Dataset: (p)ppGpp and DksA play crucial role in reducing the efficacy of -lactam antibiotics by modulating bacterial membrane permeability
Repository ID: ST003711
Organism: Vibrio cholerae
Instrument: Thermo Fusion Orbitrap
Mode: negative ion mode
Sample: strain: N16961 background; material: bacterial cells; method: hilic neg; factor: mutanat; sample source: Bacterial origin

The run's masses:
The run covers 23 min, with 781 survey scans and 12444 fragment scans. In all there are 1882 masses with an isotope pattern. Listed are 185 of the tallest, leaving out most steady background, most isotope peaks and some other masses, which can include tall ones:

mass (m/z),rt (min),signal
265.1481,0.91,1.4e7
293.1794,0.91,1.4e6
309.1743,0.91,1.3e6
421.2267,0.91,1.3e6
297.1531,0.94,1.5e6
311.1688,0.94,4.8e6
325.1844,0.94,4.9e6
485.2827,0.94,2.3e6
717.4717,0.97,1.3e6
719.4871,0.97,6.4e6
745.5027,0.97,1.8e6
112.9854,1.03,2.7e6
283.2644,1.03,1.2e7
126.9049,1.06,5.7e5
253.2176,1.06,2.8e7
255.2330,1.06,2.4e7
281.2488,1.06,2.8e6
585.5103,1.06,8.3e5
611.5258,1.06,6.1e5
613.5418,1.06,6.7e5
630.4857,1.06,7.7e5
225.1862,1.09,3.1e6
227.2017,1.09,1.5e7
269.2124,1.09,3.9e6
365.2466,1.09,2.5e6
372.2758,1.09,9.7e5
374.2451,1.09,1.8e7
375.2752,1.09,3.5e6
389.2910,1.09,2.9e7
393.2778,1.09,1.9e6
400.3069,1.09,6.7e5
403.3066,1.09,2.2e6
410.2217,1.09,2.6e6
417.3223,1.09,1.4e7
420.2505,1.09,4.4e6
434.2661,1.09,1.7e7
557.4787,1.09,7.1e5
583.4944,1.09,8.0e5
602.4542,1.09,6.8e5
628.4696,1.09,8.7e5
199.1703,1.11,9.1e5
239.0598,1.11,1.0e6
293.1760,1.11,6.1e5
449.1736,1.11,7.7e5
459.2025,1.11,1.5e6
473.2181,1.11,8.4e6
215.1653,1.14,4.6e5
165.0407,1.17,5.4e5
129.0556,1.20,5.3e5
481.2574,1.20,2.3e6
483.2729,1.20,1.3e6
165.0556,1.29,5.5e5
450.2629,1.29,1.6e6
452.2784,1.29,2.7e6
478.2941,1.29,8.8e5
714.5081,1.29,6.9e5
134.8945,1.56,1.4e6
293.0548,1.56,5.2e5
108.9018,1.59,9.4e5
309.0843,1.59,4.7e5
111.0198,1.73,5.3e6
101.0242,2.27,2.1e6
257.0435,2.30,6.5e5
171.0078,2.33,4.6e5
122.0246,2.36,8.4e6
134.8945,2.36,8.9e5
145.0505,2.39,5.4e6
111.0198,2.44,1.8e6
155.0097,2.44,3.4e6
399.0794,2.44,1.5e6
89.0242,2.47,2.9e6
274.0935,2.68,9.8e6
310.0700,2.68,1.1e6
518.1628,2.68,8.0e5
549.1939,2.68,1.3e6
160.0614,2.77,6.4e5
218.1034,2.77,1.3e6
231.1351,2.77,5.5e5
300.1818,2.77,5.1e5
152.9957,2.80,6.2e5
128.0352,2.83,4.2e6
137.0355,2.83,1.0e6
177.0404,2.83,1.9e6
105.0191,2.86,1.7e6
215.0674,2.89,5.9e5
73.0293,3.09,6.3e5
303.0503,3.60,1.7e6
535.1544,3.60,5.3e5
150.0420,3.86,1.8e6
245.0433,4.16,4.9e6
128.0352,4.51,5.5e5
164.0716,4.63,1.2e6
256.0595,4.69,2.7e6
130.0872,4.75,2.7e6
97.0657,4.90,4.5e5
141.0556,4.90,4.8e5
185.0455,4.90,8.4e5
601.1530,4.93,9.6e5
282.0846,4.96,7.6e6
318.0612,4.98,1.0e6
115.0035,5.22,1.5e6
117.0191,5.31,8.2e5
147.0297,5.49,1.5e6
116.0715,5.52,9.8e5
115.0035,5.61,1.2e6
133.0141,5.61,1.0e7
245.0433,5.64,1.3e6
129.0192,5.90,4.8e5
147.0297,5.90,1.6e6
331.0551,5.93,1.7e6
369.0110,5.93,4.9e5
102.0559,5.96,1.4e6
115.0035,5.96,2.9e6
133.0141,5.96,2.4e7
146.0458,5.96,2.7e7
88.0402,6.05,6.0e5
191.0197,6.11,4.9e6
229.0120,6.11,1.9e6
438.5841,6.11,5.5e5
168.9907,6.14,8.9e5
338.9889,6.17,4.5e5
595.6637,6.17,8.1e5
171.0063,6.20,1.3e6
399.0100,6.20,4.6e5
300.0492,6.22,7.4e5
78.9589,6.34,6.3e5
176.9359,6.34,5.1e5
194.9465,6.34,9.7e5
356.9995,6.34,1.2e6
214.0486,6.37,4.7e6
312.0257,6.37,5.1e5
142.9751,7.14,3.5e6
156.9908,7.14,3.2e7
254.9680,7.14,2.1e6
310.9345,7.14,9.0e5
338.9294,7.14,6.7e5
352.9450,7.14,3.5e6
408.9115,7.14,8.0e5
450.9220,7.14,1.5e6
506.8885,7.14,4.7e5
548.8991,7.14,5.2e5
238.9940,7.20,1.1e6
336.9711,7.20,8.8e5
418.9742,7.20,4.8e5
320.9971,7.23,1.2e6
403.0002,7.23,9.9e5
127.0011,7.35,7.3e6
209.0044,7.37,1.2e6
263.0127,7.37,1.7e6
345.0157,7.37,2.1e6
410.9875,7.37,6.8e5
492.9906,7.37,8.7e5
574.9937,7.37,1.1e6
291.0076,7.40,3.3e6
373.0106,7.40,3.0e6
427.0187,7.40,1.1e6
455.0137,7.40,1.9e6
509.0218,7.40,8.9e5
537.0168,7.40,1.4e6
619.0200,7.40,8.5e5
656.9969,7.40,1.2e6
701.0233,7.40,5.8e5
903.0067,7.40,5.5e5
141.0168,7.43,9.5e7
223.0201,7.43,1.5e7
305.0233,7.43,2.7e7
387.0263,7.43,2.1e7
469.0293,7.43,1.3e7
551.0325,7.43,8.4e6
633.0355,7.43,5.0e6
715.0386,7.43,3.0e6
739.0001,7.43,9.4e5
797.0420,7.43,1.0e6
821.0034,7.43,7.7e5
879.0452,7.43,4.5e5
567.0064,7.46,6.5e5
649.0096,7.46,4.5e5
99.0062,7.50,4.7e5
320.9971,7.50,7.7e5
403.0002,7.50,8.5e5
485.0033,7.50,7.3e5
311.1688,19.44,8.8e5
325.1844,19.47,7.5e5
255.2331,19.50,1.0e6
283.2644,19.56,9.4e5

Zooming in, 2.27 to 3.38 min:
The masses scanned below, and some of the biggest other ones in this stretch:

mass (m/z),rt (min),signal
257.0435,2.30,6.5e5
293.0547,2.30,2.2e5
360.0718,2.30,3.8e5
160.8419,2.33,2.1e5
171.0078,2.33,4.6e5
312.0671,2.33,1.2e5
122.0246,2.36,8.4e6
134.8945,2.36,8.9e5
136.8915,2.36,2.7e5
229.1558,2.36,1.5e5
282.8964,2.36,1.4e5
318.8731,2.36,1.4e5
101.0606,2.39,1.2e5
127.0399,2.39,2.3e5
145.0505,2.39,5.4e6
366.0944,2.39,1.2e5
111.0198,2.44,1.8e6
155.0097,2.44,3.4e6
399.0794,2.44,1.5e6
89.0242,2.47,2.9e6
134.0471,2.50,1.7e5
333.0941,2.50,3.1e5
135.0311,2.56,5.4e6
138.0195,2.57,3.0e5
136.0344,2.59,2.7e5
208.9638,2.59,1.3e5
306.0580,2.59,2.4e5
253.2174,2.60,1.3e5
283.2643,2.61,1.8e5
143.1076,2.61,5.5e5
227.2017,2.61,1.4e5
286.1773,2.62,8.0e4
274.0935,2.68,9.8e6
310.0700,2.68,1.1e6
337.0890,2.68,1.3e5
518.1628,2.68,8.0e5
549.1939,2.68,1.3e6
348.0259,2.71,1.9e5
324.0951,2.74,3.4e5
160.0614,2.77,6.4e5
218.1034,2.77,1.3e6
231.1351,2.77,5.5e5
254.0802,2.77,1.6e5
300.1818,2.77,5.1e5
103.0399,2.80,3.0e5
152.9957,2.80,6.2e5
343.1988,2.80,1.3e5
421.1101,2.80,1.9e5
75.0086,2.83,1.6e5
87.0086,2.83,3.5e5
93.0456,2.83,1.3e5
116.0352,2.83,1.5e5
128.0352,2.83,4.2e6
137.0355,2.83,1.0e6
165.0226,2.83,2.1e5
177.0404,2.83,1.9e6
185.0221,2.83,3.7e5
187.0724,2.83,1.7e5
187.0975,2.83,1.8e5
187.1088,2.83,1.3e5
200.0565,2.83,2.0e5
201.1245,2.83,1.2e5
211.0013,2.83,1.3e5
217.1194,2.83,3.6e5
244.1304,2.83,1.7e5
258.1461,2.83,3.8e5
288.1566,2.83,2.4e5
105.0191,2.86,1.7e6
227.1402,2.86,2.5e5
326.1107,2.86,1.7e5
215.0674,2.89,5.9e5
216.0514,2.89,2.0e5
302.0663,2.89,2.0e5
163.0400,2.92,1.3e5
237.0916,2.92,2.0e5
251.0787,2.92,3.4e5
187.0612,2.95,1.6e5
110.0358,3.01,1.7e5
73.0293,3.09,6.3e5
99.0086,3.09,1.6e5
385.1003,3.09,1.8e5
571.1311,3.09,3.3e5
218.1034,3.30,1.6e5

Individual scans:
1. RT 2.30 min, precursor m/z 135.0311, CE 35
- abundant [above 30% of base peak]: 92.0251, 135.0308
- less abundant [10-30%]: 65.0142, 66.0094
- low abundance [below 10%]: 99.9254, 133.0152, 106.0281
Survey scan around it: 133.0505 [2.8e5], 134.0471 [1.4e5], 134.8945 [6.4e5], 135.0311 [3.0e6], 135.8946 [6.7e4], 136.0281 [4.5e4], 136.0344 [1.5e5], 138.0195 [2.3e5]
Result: The ion is C5H3N4O-. Likely class: Imidazopyrimidines.
Annotated peaks: 135.0308: precursor; 92.0251: C4H2N3-; 65.0142: C3HN2-

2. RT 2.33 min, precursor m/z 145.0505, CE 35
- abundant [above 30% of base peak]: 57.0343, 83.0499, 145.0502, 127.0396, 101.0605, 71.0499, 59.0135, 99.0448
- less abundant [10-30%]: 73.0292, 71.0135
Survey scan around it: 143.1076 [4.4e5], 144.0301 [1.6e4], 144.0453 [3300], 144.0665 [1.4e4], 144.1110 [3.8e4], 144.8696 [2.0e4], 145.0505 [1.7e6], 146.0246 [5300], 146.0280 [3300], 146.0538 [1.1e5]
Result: Level 3: related to the [M-H]- ion of 3-Hydroxyglutaric acid, O=C(O)CC(O)CC(=O)O, with +CH2 -O (-1.9793 Da). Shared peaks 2, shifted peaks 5. So [M-H]- of C6H10O4. The scaffold is a hypothesis.
Annotated peaks: 145.0502: precursor; 127.0396: C6H7O3-; 101.0605: C5H9O2-; 99.0448: C5H7O2-; 83.0499: C5H7O-; 59.0135: C2H3O2-; 57.0343: C3H5O-

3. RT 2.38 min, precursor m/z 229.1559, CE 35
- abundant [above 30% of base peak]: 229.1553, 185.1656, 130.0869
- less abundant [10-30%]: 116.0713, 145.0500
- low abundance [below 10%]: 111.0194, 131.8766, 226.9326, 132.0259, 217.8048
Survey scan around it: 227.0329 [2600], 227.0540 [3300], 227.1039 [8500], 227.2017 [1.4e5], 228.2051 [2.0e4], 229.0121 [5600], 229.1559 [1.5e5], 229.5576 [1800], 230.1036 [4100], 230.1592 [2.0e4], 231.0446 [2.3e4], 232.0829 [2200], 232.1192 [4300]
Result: C11H21N2O3-; most likely C11H22N2O3 as [M-H]-. No structure assigned. Likely class: Carboxylic acids and derivatives.
Annotated peaks: 229.1553: precursor; 185.1656: C10H21N2O-; 130.0869: C6H12NO2-; 116.0713: C5H10NO2-; 111.0194: C4H3N2O2-
Possible structures for C11H22N2O3 [M-H]- (probability): Valylleucine, CC(C)CC(NC(=O)C(N)C(C)C)C(=O)O (0.24); ValylIsoleucine, CCC(C)C(NC(=O)C(N)C(C)C)C(=O)O (0.15); Leucylvaline, CC(C)CC(N)C(=O)NC(C(=O)O)C(C)C (0.03); other (0.58)

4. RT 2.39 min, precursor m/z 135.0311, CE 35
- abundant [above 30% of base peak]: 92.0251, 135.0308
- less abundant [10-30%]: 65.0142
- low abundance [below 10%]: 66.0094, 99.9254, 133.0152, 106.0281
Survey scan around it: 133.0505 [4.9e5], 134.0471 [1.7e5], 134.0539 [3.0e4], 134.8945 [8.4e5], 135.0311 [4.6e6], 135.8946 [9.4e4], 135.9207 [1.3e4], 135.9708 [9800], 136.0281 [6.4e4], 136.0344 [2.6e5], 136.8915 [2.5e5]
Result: The ion is C5H3N4O-. Likely class: Imidazopyrimidines.
Annotated peaks: 135.0308: precursor; 92.0251: C4H2N3-; 65.0142: C3HN2-

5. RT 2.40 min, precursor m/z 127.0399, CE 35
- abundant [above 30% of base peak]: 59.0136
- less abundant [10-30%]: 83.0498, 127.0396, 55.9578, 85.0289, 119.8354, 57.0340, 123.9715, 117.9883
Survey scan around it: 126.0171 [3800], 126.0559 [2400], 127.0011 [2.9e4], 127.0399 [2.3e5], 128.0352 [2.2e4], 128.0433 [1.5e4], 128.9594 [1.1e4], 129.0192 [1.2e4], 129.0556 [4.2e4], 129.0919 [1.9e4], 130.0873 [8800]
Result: Comes out with scan 2, and together they fit one molecule, C6H10O4, as [M-H]- there and [M-H-H2O]- here. So this ion is probably C6H7O3-.
Annotated peaks: 127.0396: precursor; 85.0289: C4H5O2-; 83.0498: C5H7O-; 59.0136: C2H3O2-; 57.0340: C3H5O-

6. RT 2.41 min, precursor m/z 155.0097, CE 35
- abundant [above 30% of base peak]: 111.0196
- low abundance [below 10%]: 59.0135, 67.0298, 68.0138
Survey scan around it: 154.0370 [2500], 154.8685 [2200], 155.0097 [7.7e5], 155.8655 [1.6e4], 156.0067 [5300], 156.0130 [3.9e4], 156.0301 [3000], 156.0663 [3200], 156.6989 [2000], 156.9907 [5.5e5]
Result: C5H3N2O4-; most likely C5H4N2O4 as [M-H]-. No structure assigned.
Annotated peaks: 111.0196: C4H3N2O2-; 59.0135: C2H3O2-
Possible structures for C5H4N2O4 [M-H]- (probability): Orotic acid, O=C(O)c1cc(O)nc(O)n1 (0.33); other (0.67)

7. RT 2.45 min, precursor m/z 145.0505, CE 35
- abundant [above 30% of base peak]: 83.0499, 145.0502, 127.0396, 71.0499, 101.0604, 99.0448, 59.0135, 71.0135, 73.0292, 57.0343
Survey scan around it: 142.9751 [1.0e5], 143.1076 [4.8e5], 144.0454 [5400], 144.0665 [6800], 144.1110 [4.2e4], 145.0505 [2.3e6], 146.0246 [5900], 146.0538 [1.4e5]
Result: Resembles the [M-H]- spectrum of 3-Hydroxyglutaric acid (O=C(O)CC(O)CC(=O)O, m/z 147.0299); the precursor differs by +CH2 -O. (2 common, 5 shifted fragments) So [M-H]- of C6H10O4. The formula is firmer than the structure.
Annotated peaks: 145.0502: precursor; 127.0396: C6H7O3-; 101.0604: C5H9O2-; 99.0448: C5H7O2-; 83.0499: C5H7O-; 59.0135: C2H3O2-; 57.0343: C3H5O-

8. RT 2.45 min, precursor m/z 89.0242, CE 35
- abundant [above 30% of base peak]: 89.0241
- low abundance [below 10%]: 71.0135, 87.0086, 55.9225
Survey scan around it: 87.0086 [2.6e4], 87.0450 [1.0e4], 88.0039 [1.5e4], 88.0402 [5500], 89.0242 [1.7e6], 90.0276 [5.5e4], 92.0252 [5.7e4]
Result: The ion is C3H5O3-. May be an in-source fragment.
Annotated peaks: 89.0241: precursor; 71.0135: C3H3O2-

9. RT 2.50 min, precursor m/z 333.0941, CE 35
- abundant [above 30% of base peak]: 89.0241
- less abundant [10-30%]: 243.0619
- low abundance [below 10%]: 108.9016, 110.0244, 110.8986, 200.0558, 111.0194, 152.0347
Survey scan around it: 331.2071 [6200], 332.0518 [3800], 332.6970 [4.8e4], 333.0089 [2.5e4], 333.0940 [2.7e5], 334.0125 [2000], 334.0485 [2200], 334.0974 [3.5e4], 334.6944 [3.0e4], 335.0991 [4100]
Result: Tentative composition C12H17N2O9-.
Annotated peaks: 243.0619: C9H11N2O6-; 110.0244: C5H4NO2-; 89.0241: C3H5O3-

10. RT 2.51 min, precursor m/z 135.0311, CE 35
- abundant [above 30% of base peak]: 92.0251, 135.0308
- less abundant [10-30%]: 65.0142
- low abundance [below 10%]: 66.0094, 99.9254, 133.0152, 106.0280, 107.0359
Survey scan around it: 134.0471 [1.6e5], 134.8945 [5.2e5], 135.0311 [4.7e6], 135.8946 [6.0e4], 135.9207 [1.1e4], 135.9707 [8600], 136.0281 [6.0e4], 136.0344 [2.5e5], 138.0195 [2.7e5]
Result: The ion is C5H3N4O-. Likely class: Imidazopyrimidines.
Annotated peaks: 135.0308: precursor; 92.0251: C4H2N3-; 65.0142: C3HN2-

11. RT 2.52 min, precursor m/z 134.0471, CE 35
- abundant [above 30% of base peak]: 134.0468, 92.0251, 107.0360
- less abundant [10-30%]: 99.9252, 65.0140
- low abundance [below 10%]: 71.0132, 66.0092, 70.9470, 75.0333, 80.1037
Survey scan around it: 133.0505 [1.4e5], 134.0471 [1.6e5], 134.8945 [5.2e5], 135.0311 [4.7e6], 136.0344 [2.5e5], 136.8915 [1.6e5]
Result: The ion is C5H4N5-. May be an in-source fragment.
Annotated peaks: 134.0468: precursor; 107.0360: C4H3N4-; 92.0251: C4H2N3-; 65.0140: C3HN2-

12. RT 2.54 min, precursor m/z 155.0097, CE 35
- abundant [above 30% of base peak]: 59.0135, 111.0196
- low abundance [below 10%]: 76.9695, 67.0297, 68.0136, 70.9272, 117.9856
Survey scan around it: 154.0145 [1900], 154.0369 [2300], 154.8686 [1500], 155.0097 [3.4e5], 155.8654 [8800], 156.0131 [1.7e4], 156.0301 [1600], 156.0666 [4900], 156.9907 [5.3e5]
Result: The ion is C5H3N2O4-.
Annotated peaks: 111.0196: C4H3N2O2-; 59.0135: C2H3O2-

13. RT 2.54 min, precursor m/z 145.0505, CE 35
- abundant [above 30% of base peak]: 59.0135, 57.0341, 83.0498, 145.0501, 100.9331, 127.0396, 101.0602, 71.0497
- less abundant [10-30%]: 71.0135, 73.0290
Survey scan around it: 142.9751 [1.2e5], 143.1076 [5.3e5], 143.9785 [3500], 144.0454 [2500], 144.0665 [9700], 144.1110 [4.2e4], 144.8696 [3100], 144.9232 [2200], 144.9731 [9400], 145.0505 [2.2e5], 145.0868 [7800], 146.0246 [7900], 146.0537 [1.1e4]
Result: The ion is C6H9O4-.
Annotated peaks: 145.0501: precursor; 127.0396: C6H7O3-; 101.0602: C5H9O2-; 83.0498: C5H7O-; 73.0290: C3H5O2-; 71.0497: C4H7O-; 71.0135: C3H3O2-; 59.0135: C2H3O2-; 57.0341: C3H5O-

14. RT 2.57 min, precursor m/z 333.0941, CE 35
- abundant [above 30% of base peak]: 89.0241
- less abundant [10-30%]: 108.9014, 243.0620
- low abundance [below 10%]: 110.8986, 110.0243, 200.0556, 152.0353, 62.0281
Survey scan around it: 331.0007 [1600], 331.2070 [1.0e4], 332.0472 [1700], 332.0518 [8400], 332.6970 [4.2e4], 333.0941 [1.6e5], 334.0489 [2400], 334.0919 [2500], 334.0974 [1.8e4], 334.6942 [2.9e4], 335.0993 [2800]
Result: Tentative composition C12H17N2O9-.
Annotated peaks: 243.0620: C9H11N2O6-; 110.0243: C5H4NO2-; 89.0241: C3H5O3-

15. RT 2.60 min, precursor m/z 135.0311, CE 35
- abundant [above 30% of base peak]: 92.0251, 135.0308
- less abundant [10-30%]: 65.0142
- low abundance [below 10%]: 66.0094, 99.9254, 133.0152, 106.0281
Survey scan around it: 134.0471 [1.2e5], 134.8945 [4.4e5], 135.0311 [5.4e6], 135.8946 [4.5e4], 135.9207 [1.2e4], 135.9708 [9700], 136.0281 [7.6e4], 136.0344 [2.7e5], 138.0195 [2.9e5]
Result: The ion is C5H3N4O-. Likely class: Imidazopyrimidines.
Annotated peaks: 135.0308: precursor; 92.0251: C4H2N3-; 65.0142: C3HN2-

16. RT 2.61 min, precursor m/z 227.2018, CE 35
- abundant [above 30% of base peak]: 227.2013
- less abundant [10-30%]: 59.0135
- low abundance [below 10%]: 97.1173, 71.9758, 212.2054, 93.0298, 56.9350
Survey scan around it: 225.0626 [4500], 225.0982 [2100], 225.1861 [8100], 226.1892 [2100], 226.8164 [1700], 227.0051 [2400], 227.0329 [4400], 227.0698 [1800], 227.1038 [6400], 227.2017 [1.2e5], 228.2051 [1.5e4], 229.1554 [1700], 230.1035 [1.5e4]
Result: The ion is C14H27O2-.

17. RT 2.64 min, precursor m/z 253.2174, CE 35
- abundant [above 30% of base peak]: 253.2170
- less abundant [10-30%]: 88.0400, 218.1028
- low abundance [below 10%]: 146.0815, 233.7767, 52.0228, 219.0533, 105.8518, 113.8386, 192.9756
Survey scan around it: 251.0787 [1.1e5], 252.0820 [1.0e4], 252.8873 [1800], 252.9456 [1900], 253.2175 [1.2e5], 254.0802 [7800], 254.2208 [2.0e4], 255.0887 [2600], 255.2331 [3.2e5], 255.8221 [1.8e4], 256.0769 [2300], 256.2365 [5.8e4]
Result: Tentative composition C16H29O2-.

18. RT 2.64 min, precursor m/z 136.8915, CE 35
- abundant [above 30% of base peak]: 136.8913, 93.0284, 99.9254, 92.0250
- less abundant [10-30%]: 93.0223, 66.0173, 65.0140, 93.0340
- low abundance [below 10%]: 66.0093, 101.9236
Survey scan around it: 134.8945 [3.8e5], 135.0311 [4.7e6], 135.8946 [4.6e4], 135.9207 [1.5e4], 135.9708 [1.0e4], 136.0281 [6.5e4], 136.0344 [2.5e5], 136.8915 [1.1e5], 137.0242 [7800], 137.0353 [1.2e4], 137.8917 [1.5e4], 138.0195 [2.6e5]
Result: No confident match or formula.

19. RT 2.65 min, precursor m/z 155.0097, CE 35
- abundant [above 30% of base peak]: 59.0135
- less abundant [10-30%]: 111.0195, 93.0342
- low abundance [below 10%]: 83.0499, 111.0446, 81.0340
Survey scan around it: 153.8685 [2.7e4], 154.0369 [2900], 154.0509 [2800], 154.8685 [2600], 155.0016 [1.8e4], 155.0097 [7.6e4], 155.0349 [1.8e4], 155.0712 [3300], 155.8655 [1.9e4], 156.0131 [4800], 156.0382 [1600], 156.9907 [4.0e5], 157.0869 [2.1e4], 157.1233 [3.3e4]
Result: Tentative composition C5H3N2O4-.
Annotated peaks: 111.0195: C4H3N2O2-; 59.0135: C2H3O2-
Possible structures for C5H4N2O4 [M-H]- (probability): Orotic acid, O=C(O)c1cc(O)nc(O)n1 (0.15); other (0.85)

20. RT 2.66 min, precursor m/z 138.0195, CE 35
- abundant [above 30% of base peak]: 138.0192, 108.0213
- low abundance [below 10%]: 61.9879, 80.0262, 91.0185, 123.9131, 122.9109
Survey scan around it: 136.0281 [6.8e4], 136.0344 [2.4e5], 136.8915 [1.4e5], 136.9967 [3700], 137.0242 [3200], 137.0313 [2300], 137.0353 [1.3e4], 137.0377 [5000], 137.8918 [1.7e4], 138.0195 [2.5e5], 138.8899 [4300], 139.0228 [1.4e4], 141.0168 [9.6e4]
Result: C6H4NO3-; most likely C6H5NO3 as [M-H]-. No structure assigned.

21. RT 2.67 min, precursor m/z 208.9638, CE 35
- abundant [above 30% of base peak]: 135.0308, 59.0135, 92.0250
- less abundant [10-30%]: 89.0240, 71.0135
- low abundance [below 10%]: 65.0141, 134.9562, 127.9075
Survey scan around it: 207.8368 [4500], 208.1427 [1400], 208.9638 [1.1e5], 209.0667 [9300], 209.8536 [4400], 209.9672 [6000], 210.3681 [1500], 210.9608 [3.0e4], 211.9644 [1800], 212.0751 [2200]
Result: Unknown.

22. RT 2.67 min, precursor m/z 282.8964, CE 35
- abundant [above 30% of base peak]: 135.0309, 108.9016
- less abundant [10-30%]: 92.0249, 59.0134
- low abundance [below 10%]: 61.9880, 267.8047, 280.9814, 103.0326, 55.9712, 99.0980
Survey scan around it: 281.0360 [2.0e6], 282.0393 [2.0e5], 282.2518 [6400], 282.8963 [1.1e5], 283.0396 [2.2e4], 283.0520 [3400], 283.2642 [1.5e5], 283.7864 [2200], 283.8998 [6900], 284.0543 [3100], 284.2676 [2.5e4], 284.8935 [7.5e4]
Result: Unknown. The spectrum may be mixed.

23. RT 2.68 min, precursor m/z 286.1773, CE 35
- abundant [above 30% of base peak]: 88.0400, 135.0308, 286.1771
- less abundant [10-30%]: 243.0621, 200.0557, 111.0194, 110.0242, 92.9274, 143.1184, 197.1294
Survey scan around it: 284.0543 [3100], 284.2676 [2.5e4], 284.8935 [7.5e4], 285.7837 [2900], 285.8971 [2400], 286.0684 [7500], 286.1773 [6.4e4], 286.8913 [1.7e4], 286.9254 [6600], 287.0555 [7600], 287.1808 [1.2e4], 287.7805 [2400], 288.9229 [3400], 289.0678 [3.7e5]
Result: The ion is C13H24N3O4-.
Annotated peaks: 286.1771: precursor; 197.1294: C10H17N2O2-; 143.1184: C7H15N2O-; 111.0194: C4H3N2O2-; 110.0242: C5H4NO2-; 88.0400: C3H6NO2-

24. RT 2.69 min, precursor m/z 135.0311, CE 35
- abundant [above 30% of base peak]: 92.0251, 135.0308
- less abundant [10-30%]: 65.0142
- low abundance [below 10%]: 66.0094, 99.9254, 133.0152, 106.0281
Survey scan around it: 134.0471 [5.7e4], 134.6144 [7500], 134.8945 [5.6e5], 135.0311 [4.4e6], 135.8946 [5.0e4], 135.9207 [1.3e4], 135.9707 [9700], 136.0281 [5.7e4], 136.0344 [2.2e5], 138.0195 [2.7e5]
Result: The ion is C5H3N4O-.
Annotated peaks: 135.0308: precursor; 92.0251: C4H2N3-; 65.0142: C3HN2-

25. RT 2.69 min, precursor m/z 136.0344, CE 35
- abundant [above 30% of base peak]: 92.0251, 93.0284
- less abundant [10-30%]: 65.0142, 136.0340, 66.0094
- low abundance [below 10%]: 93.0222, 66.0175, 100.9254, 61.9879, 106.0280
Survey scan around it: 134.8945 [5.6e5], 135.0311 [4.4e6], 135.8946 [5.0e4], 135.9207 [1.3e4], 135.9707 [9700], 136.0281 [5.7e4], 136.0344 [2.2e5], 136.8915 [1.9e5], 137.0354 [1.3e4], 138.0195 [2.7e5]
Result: C5H3N4O-; most likely C5H4N4O as [M-H]-. No structure assigned. Likely class: Imidazopyrimidines. What was isolated is the M+1 isotope of that ion.

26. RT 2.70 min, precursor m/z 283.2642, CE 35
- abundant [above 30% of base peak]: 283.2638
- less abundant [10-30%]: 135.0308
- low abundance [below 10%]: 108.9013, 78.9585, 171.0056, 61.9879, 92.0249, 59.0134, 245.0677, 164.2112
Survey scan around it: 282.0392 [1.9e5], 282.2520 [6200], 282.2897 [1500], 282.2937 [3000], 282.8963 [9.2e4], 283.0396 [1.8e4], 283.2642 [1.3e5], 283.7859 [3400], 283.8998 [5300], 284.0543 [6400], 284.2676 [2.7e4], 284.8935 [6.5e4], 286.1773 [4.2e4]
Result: The ion is C18H35O2-.

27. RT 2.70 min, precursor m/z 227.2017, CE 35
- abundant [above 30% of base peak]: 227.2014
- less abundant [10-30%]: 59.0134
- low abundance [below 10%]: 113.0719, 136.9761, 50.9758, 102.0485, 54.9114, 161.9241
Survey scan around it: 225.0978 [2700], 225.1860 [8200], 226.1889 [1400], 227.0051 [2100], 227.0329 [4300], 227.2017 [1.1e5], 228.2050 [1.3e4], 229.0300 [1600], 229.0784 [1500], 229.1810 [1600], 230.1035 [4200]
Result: The ion is C14H27O2-.

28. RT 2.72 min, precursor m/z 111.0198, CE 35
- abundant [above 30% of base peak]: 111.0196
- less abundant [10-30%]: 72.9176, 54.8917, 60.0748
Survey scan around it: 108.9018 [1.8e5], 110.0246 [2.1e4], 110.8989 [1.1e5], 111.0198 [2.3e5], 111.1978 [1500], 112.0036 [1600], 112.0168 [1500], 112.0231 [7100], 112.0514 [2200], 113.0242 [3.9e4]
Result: This mass peaks at the same time as that of scan 6, whose fragments include this mass, so it may be a piece broken off in the ion source. From this scan alone: The ion is C4H3N2O2-. This scan alone may not settle the call.

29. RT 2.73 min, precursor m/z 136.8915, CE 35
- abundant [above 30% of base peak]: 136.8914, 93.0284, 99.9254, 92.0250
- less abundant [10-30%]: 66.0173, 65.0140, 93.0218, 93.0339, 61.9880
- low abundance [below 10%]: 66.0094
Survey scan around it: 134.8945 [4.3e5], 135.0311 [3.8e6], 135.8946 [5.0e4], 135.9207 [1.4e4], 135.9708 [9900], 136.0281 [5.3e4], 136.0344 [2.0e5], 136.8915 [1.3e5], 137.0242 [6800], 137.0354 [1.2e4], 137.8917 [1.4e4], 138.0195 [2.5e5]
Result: No annotation.

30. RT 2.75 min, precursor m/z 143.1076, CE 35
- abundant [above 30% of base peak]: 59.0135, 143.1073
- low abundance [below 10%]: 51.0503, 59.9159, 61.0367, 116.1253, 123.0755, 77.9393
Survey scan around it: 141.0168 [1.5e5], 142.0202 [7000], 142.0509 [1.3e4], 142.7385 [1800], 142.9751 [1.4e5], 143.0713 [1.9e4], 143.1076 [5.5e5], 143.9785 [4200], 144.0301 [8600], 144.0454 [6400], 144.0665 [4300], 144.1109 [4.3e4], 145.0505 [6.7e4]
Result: C8H15O2-; most likely C8H16O2 as [M-H]-. No structure assigned.
Annotated peaks: 143.1073: precursor; 59.0135: C2H3O2-
Possible structures for C8H16O2 [M-H]- (probability): Hexyl acetate, CCCCCCOC(C)=O (0.13); other (0.87)

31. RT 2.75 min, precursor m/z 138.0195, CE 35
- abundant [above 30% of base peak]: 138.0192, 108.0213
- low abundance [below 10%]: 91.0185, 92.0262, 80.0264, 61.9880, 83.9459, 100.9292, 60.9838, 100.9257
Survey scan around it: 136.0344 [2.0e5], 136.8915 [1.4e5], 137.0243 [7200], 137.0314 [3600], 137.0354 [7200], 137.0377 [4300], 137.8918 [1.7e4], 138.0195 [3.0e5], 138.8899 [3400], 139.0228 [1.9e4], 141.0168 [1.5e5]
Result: C6H4NO3-; most likely C6H5NO3 as [M-H]-. No structure assigned.

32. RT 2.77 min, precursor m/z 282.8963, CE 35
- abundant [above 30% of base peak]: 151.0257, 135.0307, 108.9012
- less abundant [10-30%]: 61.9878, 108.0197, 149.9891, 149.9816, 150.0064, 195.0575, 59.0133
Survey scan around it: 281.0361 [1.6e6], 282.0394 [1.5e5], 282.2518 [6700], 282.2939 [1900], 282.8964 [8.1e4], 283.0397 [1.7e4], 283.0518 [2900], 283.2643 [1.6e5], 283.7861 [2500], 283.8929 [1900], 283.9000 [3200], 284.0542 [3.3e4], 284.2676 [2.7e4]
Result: No confident match or formula. The spectrum may be mixed.

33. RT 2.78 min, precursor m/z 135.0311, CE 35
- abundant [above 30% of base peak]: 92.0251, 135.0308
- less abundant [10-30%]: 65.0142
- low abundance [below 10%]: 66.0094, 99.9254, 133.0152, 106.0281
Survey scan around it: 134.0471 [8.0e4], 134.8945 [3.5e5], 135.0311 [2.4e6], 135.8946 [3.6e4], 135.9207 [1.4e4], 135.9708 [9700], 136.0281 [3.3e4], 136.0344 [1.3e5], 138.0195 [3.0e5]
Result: The ion is C5H3N4O-. Likely class: Imidazopyrimidines.
Annotated peaks: 135.0308: precursor; 92.0251: C4H2N3-; 65.0142: C3HN2-

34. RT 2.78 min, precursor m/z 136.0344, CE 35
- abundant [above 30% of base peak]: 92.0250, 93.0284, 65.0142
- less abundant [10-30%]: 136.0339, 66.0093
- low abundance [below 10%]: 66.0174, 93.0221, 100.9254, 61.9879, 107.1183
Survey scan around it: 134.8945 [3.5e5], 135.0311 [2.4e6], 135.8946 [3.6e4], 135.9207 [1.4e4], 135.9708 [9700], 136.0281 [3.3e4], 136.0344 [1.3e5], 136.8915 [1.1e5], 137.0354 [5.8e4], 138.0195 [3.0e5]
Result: C5H3N4O-; most likely C5H4N4O as [M-H]-. No structure assigned. Likely class: Imidazopyrimidines. What was isolated is the M+1 isotope of that ion.

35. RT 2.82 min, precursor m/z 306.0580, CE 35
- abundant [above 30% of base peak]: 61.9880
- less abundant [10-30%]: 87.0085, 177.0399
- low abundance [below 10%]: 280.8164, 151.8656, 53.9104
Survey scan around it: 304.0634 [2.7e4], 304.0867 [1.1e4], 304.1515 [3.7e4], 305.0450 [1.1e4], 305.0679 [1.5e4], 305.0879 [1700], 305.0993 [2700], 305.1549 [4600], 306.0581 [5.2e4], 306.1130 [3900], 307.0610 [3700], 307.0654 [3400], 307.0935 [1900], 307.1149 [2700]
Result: Formula only (level 4): ion C9H12N3O9-; adduct uncertain.
Annotated peaks: 177.0399: C6H9O6-; 87.0085: C3H3O3-

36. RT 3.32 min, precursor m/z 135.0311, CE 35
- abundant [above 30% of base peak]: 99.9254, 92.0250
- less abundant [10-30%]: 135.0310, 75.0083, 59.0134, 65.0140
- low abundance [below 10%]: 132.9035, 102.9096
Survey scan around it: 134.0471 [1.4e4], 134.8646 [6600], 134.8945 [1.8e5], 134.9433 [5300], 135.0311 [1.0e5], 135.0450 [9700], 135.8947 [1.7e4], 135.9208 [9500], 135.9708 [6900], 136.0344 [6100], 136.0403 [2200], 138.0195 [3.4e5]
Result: Tentative composition C5H3N4O-. This scan alone may not settle the call. The spectrum may be mixed.

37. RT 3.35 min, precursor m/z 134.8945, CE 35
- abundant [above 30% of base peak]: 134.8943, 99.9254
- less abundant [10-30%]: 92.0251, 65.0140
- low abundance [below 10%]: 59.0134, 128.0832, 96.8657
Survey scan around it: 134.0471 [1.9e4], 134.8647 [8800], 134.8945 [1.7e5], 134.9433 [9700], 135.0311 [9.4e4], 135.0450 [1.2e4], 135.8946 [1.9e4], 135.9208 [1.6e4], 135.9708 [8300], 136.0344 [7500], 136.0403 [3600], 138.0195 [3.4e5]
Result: Unknown.

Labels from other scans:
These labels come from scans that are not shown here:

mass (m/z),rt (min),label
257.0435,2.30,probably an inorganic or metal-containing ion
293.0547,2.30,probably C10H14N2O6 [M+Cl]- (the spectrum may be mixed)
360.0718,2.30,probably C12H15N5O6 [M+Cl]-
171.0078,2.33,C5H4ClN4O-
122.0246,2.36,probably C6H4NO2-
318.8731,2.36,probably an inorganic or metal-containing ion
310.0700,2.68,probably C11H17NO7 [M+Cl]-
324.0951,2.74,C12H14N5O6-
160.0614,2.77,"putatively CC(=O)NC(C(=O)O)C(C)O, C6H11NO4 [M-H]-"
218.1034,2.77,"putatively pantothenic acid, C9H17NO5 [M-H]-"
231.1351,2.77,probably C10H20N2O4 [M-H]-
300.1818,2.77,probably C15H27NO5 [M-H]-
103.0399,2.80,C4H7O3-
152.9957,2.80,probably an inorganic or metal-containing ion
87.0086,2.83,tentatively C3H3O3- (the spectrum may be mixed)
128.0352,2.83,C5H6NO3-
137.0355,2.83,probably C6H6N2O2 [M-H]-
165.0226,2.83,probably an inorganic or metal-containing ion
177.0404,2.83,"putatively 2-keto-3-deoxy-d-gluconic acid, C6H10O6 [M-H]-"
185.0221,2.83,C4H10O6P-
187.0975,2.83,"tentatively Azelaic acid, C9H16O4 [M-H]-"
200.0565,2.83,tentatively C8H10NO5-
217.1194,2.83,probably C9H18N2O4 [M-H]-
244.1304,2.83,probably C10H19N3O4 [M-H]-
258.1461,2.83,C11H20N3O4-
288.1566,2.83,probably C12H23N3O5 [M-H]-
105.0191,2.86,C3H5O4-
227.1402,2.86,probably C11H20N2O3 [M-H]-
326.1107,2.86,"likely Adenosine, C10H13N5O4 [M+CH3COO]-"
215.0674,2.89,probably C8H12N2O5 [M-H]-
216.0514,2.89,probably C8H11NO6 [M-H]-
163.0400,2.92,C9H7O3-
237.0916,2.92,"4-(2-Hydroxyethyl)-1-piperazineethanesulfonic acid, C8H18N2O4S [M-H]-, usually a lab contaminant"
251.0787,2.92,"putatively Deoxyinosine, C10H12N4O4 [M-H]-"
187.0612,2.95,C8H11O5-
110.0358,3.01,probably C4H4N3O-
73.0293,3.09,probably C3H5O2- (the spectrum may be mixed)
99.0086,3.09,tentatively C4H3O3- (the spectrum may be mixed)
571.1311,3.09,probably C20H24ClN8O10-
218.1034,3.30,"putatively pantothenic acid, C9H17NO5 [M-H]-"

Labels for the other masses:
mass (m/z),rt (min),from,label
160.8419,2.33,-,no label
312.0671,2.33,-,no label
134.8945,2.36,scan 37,no label
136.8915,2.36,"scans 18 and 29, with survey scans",probably an isotope peak of 134.8945
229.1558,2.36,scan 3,probably C11H22N2O3 [M-H]-
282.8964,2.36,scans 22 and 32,no label
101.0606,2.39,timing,probably an in-source fragment of the molecule that gives 145.0505 (C6H10O4)
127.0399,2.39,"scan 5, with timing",probably [M-H-H2O]- of the molecule that gives 145.0505 (C6H10O4)
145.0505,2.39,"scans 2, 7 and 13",probably C6H10O4 [M-H]-
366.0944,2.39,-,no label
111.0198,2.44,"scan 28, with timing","C4H3N2O2-, probably an in-source fragment of the molecule that gives 155.0097 (C5H4N2O4)"
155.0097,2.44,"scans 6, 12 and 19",probably C5H4N2O4 [M-H]-
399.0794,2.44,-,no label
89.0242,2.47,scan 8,C3H5O3-
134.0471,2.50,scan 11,C5H4N5-
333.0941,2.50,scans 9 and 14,tentatively C12H17N2O9-
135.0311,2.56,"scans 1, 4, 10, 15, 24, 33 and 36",C5H3N4O-
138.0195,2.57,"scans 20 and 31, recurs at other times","probably C6H5NO3 [M-H]- (perhaps background, or a peak's tail)"
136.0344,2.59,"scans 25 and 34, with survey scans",probably an isotope peak of 135.0311
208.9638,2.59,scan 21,no label
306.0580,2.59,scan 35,C9H12N3O9-
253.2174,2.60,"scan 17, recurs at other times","tentatively C16H29O2- (perhaps background, or a peak's tail)"
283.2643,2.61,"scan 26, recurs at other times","probably C18H35O2- (perhaps background, or a peak's tail)"
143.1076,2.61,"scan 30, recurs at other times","probably C8H16O2 [M-H]- (perhaps background, or a peak's tail)"
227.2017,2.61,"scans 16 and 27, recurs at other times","probably C14H27O2- (perhaps background, or a peak's tail)"
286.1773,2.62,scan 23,C13H24N3O4-
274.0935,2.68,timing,probably [M-H]- of the molecule that gives 310.0700 (C11H17NO7)
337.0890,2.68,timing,probably [M+NO3]- of the molecule that gives 310.0700 (C11H17NO7)
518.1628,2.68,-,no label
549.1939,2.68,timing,probably [2M-H]- of the molecule that gives 310.0700 (C11H17NO7)
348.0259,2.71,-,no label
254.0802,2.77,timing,probably [M+Cl]- of the molecule that gives 218.1034 (putatively pantothenic acid)
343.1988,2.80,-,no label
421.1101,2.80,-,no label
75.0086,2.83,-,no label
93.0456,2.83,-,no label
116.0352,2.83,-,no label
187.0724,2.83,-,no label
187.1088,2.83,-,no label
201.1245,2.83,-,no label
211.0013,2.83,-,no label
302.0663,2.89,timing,probably [M+Cl]- of the molecule that gives 326.1107 (likely Adenosine)
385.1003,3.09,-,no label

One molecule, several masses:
- At 2.39 min, 3 masses probably come from one molecule, C6H10O4: 145.0505 [M-H]-, 127.0399 [M-H-H2O]- and 101.0606 fragment.
- At 2.44 min, 2 masses probably come from one molecule, C5H4N2O4: 155.0097 [M-H]- and 111.0198 fragment.
- At 2.68 min, 4 masses probably come from one molecule, C11H17NO7: 310.0700 [M+Cl]-, 274.0935 [M-H]-, 337.0890 [M+NO3]- and 549.1939 [2M-H]-.
- At 2.77 min, 2 masses probably come from one molecule, putatively pantothenic acid (C9H17NO5): 218.1034 [M-H]- and 254.0802 [M+Cl]-.
- At 2.86 min, 2 masses probably come from one molecule, likely Adenosine (C10H13N5O4): 326.1107 [M+CH3COO]- and 302.0663 [M+Cl]-.